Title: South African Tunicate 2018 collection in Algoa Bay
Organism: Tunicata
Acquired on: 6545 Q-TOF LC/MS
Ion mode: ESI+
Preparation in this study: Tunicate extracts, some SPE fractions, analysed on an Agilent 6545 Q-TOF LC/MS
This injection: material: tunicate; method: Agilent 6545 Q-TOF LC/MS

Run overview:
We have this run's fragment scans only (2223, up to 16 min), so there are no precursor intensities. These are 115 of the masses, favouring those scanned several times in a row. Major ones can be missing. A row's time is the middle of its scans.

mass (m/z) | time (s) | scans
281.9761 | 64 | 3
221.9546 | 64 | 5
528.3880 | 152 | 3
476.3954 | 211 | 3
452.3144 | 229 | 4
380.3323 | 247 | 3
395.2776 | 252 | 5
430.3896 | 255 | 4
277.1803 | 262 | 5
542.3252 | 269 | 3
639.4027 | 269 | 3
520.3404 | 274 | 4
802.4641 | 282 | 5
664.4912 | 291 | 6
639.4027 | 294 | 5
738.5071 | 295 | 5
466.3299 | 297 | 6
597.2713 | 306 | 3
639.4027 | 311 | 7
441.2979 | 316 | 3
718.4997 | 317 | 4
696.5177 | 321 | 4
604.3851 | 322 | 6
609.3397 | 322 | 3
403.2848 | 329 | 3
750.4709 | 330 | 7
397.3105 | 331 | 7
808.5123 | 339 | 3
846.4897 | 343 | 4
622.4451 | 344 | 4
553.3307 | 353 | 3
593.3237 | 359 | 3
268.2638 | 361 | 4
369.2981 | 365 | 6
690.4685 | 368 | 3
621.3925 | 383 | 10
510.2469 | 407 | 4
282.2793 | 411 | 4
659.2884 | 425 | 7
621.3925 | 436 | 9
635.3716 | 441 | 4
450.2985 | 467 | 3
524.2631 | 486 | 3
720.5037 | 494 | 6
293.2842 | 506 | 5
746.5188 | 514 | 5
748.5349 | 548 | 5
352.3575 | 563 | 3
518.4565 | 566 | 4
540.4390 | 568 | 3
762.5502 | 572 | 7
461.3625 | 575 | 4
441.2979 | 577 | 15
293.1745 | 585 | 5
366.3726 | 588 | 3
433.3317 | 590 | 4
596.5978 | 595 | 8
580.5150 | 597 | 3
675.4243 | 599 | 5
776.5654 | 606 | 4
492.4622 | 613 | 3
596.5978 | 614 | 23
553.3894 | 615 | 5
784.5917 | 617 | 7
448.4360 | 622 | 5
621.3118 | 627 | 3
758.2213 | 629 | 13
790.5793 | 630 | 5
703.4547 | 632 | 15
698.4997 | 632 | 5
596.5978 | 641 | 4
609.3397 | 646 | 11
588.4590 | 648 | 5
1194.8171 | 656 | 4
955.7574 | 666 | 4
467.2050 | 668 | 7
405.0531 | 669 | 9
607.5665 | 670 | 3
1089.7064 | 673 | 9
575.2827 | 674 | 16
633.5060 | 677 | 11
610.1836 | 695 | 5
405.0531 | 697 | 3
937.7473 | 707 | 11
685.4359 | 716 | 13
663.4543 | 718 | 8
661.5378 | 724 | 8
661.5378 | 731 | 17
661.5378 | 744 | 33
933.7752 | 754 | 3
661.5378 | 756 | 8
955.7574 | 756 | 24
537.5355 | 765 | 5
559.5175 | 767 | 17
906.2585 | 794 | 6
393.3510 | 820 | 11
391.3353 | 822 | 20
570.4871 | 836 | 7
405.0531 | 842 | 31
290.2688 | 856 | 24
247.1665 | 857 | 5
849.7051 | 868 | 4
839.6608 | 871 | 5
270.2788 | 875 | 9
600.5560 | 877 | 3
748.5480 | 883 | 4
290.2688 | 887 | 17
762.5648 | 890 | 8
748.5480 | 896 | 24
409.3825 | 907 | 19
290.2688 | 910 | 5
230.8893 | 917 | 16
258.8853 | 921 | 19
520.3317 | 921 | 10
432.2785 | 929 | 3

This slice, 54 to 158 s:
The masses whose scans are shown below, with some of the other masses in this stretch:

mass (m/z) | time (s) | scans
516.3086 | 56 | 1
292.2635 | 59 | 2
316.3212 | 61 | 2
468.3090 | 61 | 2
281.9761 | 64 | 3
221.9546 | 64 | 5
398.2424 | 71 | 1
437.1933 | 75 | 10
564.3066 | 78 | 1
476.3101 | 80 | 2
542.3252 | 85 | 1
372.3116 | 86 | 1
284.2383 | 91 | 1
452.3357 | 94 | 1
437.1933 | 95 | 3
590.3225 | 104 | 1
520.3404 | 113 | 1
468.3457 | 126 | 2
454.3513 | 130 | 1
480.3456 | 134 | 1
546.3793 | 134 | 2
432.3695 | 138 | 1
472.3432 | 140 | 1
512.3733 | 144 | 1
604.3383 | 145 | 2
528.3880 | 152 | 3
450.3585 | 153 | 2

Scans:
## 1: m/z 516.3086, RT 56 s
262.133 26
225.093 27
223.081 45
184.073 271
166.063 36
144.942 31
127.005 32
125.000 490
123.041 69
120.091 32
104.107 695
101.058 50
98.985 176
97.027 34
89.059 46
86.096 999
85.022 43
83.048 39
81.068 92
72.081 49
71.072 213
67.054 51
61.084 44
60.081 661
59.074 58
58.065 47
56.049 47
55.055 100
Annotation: A weak lead: LPC 18:4, C26H46NO7P, [M+H]+. Confidence 0.59.
Peaks: m/z 125.000 C2H6O4P+; m/z 104.107 C5H14NO+; m/z 98.985 H4O4P+; m/z 86.096 C5H12N+; m/z 72.081 C4H10N+; m/z 67.054 C5H7+; m/z 60.081 C3H10N+; m/z 58.065 C3H8N+; m/z 56.049 C3H6N+; m/z 55.055 C4H7+

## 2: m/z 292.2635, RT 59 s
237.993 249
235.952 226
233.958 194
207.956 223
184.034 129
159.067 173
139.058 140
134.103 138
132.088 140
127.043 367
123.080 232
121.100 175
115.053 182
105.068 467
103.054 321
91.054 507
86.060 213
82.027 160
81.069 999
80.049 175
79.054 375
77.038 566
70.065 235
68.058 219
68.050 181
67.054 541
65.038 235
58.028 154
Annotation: Tentative composition C19H34NO+. Confidence 0.87.
Peaks: m/z 123.080 C8H11O+; m/z 121.100 C9H13+; m/z 115.053 C9H7+; m/z 103.054 C8H7+; m/z 91.054 C7H7+; m/z 86.060 C4H8NO+; m/z 81.069 C6H9+; m/z 80.049 C5H6N+; m/z 79.054 C6H7+; m/z 77.038 C6H5+; m/z 70.065 C4H8N+; m/z 68.050 C4H6N+; m/z 67.054 C5H7+; m/z 65.038 C5H5+; m/z 58.028 C2H4NO+

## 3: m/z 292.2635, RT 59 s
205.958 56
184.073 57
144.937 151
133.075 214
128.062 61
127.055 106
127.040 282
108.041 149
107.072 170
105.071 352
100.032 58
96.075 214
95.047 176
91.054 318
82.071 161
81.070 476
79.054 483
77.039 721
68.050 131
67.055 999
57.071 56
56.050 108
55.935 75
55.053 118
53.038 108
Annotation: Composition C19H34NO+; not identified further. Confidence 0.99.
Peaks: m/z 105.071 C8H9+; m/z 91.054 C7H7+; m/z 81.070 C6H9+; m/z 79.054 C6H7+; m/z 77.039 C6H5+; m/z 68.050 C4H6N+; m/z 67.055 C5H7+; m/z 57.071 C4H9+; m/z 56.050 C3H6N+; m/z 53.038 C4H5+

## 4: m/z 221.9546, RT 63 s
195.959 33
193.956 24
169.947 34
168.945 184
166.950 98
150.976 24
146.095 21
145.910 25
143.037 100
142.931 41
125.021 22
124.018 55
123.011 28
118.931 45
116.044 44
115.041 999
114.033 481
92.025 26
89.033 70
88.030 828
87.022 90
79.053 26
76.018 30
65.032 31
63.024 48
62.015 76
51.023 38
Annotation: Tentative composition C9H5BrNO+. Confidence 0.71.
Peaks: m/z 166.950 C7H4Br+ (loss of C2HNO); m/z 143.037 C9H5NO+•; m/z 115.041 C8H5N+•; m/z 88.030 C7H4+•; m/z 63.024 C5H3+

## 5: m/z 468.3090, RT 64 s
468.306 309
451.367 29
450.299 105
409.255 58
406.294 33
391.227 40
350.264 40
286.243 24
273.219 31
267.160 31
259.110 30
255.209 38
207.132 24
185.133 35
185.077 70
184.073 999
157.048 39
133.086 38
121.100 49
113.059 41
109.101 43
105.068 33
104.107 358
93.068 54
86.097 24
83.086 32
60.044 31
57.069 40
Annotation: Level 3: LPC 14:0 | C22H46NO7P | [M+H]+.
Peaks: m/z 468.306 precursor; m/z 450.299 C22H45NO6P+ (loss of H2O); m/z 113.059 C6H9O2+; m/z 109.101 C8H13+; m/z 104.107 C5H14NO+

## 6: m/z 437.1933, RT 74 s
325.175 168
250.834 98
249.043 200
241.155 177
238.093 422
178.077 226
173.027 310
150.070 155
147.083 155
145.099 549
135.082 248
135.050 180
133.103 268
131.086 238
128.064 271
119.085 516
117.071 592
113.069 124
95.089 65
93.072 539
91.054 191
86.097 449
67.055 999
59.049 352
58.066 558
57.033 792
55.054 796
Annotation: Fragments with one fitting formula: 131.086 C10H11+, 119.085 C9H11+, 117.071 C9H9+, 91.054 C7H7+, 86.097 C5H12N+, 67.055 C5H7+, 59.049 C3H7O+, 57.033 C3H5O+, 55.054 C4H7+.

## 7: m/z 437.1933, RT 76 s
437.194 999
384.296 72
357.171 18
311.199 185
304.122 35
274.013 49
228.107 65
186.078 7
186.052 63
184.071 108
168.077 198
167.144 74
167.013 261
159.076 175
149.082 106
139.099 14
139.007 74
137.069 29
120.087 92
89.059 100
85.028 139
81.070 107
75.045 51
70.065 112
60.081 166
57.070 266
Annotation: Fragments with one fitting formula: 167.144 C11H19O+, 159.076 C6H11N2O3+, 89.059 C4H9O2+, 85.028 C4H5O2+, 81.070 C6H9+, 70.065 C4H8N+, 60.081 C3H10N+, 57.070 C4H9+.

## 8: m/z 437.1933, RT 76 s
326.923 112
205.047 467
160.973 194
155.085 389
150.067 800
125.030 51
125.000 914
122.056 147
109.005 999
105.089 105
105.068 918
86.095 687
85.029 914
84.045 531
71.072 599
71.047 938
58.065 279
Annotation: Fragments with one fitting formula: 155.085 C12H11+, 84.045 C4H6NO+, 58.065 C3H8N+.

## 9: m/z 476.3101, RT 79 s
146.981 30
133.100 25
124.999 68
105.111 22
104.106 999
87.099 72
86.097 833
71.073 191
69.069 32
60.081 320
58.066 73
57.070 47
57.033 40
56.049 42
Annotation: Tentative composition C22H48NNaO6P+. Another ion of the same compound would help confirm this. Confidence 0.61.
Peaks: m/z 104.106 C5H14NO+; m/z 86.097 C5H12N+; m/z 60.081 C3H10N+; m/z 58.066 C3H8N+; m/z 57.070 C4H9+; m/z 56.049 C3H6N+

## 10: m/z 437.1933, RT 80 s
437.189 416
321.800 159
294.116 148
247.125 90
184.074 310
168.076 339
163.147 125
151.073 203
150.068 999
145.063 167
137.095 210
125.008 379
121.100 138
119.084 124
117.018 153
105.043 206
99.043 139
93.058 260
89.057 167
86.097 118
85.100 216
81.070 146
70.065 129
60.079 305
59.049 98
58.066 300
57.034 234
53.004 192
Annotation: Fragments with one fitting formula: 168.076 C7H10N3O2+, 163.147 C12H19+, 86.097 C5H12N+, 81.070 C6H9+, 70.065 C4H8N+, 59.049 C3H7O+, 58.066 C3H8N+, 57.034 C3H5O+.

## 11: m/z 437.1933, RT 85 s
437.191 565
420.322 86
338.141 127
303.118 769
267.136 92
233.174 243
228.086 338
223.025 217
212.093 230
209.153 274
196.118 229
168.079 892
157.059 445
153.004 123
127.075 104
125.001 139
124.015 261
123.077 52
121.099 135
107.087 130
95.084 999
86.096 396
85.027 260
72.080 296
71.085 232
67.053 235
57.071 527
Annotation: Fragments with one fitting formula: 86.096 C5H12N+, 72.080 C4H10N+, 71.085 C5H11+.

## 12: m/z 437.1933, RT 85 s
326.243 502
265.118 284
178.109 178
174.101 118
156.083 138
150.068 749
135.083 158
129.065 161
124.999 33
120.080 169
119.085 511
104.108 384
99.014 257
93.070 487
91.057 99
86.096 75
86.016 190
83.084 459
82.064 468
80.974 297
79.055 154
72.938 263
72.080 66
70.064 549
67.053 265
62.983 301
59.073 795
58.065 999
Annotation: Fragments with one fitting formula: 129.065 C5H9N2O2+, 120.080 C8H10N+, 119.085 C9H11+, 104.108 C5H14NO+, 93.070 C7H9+, 86.096 C5H12N+, 79.055 C6H7+, 72.080 C4H10N+, 70.064 C4H8N+, 58.065 C3H8N+.

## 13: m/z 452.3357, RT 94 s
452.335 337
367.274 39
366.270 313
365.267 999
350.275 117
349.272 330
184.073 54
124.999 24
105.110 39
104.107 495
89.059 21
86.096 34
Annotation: Tentative composition C24H47NNaO5+. Another ion of the same compound would help confirm this. Confidence 0.63.
Peaks: m/z 452.335 precursor; m/z 104.107 C5H14NO+

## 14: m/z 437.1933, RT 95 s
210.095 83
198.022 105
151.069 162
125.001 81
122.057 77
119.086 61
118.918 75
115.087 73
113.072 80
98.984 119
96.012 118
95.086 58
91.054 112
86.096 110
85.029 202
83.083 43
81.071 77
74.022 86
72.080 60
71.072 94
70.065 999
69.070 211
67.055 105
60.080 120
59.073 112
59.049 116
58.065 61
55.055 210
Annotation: Fragments with one fitting formula: 119.086 C9H11+, 115.087 C5H11N2O+, 95.086 C7H11+, 91.054 C7H7+, 86.096 C5H12N+, 85.029 C4H5O2+, 72.080 C4H10N+, 70.065 C4H8N+, 69.070 C5H9+, 67.055 C5H7+, 59.049 C3H7O+, 58.065 C3H8N+, 55.055 C4H7+.

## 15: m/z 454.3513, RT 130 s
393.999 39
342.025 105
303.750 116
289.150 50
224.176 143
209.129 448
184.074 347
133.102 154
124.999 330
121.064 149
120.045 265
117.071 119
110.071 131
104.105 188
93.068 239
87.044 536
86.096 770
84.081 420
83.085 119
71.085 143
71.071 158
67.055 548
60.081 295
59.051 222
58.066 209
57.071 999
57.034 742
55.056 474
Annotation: Fragments with one fitting formula: 133.102 C10H13+, 110.071 C5H8N3+, 87.044 C4H7O2+, 86.096 C5H12N+, 84.081 C5H10N+, 83.085 C6H11+, 71.085 C5H11+, 67.055 C5H7+, 60.081 C3H10N+, 58.066 C3H8N+, 57.071 C4H9+, 57.034 C3H5O+.

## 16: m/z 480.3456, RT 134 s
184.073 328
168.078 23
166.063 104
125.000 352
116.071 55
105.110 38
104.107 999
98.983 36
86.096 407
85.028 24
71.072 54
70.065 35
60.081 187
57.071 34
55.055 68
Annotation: Composition C24H51NO6P+; not identified further. Confidence 1.00.
Peaks: m/z 166.063 C5H13NO3P+; m/z 125.000 C2H6O4P+; m/z 116.071 C5H10NO2+; m/z 104.107 C5H14NO+; m/z 86.096 C5H12N+; m/z 60.081 C3H10N+; m/z 55.055 C4H7+

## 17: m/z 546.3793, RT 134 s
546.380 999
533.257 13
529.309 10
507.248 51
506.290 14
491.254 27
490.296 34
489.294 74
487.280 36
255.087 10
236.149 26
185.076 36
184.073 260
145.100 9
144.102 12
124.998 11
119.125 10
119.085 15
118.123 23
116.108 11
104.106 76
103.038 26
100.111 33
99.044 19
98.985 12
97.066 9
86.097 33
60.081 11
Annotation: lyso-DGTS or lyso-DGTA betaine lipid; LDGTS 22:6; C32H51NO6; [M+H]+.
Peaks: m/z 546.380 precursor; m/z 236.149 C10H22NO5+; m/z 144.102 C7H14NO2+; m/z 119.085 C9H11+; m/z 118.123 C6H16NO+; m/z 116.108 C6H14NO+; m/z 100.111 C6H14N+; m/z 99.044 C5H7O2+

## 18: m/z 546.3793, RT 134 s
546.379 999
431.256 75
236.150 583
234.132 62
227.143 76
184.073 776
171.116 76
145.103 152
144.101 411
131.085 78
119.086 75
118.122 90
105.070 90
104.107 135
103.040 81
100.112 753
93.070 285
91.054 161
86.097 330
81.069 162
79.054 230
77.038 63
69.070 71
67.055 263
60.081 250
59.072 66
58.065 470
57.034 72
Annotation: Lipid: LDGTS 22:6 (C32H51NO6, [M+H]+).
Peaks: m/z 546.379 precursor; m/z 236.150 C10H22NO5+; m/z 227.143 C16H19O+; m/z 171.116 C13H15+; m/z 144.101 C7H14NO2+; m/z 131.085 C10H11+; m/z 119.086 C9H11+; m/z 118.122 C6H16NO+; m/z 105.070 C8H9+; m/z 103.040 C4H7O3+; m/z 100.112 C6H14N+; m/z 93.070 C7H9+; m/z 91.054 C7H7+; m/z 81.069 C6H9+; m/z 79.054 C6H7+; m/z 77.038 C6H5+; m/z 69.070 C5H9+; m/z 67.055 C5H7+; m/z 58.065 C3H8N+; m/z 57.034 C3H5O+

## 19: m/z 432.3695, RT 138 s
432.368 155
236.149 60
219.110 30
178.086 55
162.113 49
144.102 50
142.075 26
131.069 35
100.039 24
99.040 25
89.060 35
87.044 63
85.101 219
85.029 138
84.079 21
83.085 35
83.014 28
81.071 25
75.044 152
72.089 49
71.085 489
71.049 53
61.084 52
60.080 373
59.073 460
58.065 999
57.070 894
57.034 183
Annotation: Tentative composition C24H50NO5+. Confidence 0.51.
Peaks: m/z 432.368 precursor; m/z 236.149 C10H22NO5+; m/z 162.113 C7H16NO3+; m/z 144.102 C7H14NO2+; m/z 87.044 C4H7O2+; m/z 85.101 C6H13+; m/z 85.029 C4H5O2+; m/z 75.044 C3H7O2+; m/z 71.085 C5H11+; m/z 71.049 C4H7O+; m/z 60.080 C3H10N+; m/z 58.065 C3H8N+; m/z 57.070 C4H9+; m/z 57.034 C3H5O+

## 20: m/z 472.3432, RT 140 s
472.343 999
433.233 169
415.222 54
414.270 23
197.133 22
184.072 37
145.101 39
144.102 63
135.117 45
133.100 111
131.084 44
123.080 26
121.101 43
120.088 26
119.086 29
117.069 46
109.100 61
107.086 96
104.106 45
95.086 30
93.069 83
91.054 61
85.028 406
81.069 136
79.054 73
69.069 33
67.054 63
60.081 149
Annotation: Composition C29H46NO4+; not identified further. Confidence 1.00. Class: Fatty Acyls.
Peaks: m/z 472.343 precursor; m/z 145.101 C11H13+; m/z 144.102 C7H14NO2+; m/z 135.117 C10H15+; m/z 133.100 C10H13+; m/z 123.080 C8H11O+; m/z 121.101 C9H13+; m/z 119.086 C9H11+; m/z 117.069 C9H9+; m/z 107.086 C8H11+; m/z 104.106 C5H14NO+; m/z 95.086 C7H11+; m/z 93.069 C7H9+; m/z 91.054 C7H7+; m/z 85.028 C4H5O2+; m/z 81.069 C6H9+; m/z 79.054 C6H7+; m/z 69.069 C5H9+; m/z 67.054 C5H7+; m/z 60.081 C3H10N+

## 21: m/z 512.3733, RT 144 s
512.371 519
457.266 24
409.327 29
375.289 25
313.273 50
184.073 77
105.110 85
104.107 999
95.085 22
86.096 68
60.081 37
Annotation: C25H55NO7P+; most likely C25H54NO7P as [M+H]+. No structure assigned. Confidence 0.81. Class: Glycerophospholipids.
Possible structures for C25H54NO7P [M+H]+ (probability): 1-O-(2-methoxyhexadecyl)-glycerol-3-phosphocholine, CCCCCCCCCCCCCCC(COCC(O)COP(=O)([O-])OCC[N+](C)(C)C)OC (0.43); other (0.57)
Peaks: m/z 512.371 precursor; m/z 313.273 C19H37O3+; m/z 104.107 C5H14NO+; m/z 86.096 C5H12N+

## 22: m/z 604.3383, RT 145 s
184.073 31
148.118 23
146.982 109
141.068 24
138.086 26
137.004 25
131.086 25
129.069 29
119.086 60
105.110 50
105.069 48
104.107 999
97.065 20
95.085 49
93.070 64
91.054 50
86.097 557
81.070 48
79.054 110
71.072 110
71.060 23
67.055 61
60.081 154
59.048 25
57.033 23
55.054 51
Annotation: Fragments with one fitting formula: 119.086 C9H11+, 104.107 C5H14NO+, 93.070 C7H9+, 91.054 C7H7+, 86.097 C5H12N+, 79.054 C6H7+, 67.055 C5H7+, 60.081 C3H10N+, 55.054 C4H7+.

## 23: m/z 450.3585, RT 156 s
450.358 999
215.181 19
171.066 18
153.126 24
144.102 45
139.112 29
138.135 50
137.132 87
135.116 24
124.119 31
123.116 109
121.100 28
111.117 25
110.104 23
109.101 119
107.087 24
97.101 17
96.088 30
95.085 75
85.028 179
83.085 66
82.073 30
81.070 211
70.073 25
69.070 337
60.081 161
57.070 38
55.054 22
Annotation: Composition C27H48NO4+; not identified further. Confidence 0.99.
Peaks: m/z 450.358 precursor; m/z 171.066 C8H11O4+; m/z 144.102 C7H14NO2+; m/z 139.112 C9H15O+; m/z 137.132 C10H17+; m/z 123.116 C9H15+; m/z 111.117 C8H15+; m/z 109.101 C8H13+; m/z 97.101 C7H13+; m/z 95.085 C7H11+; m/z 85.028 C4H5O2+; m/z 83.085 C6H11+; m/z 81.070 C6H9+; m/z 69.070 C5H9+; m/z 60.081 C3H10N+; m/z 57.070 C4H9+; m/z 55.054 C4H7+

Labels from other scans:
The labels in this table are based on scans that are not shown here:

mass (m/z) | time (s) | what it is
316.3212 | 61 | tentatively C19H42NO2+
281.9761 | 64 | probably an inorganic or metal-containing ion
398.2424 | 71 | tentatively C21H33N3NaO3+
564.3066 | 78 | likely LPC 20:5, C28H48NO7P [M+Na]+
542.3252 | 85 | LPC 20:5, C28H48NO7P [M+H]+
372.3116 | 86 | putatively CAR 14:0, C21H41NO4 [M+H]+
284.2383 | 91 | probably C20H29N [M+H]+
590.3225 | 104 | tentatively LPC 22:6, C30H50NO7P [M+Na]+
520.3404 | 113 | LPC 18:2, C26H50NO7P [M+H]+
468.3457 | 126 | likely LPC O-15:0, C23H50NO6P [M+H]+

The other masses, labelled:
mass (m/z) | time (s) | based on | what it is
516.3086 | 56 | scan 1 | tentatively LPC 18:4, C26H46NO7P [M+H]+
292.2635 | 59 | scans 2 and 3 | tentatively C19H34NO+
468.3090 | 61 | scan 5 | LPC 14:0, C22H46NO7P [M+H]+
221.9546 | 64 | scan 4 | tentatively C9H5BrNO+
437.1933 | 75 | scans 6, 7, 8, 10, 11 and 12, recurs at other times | unknown (perhaps background, or a peak's tail)
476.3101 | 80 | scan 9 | tentatively C22H48NNaO6P+
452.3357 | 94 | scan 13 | tentatively C24H47NNaO5+
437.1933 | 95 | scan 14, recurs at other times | unknown (perhaps background, or a peak's tail)
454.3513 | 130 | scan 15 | unknown
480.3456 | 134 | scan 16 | C24H51NO6P+
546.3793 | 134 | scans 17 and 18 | LDGTS 22:6, C32H51NO6 [M+H]+
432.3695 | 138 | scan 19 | tentatively C24H50NO5+
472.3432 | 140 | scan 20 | C29H46NO4+
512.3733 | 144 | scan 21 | probably C25H54NO7P [M+H]+
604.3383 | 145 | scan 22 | unknown
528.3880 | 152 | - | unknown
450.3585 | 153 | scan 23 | C27H48NO4+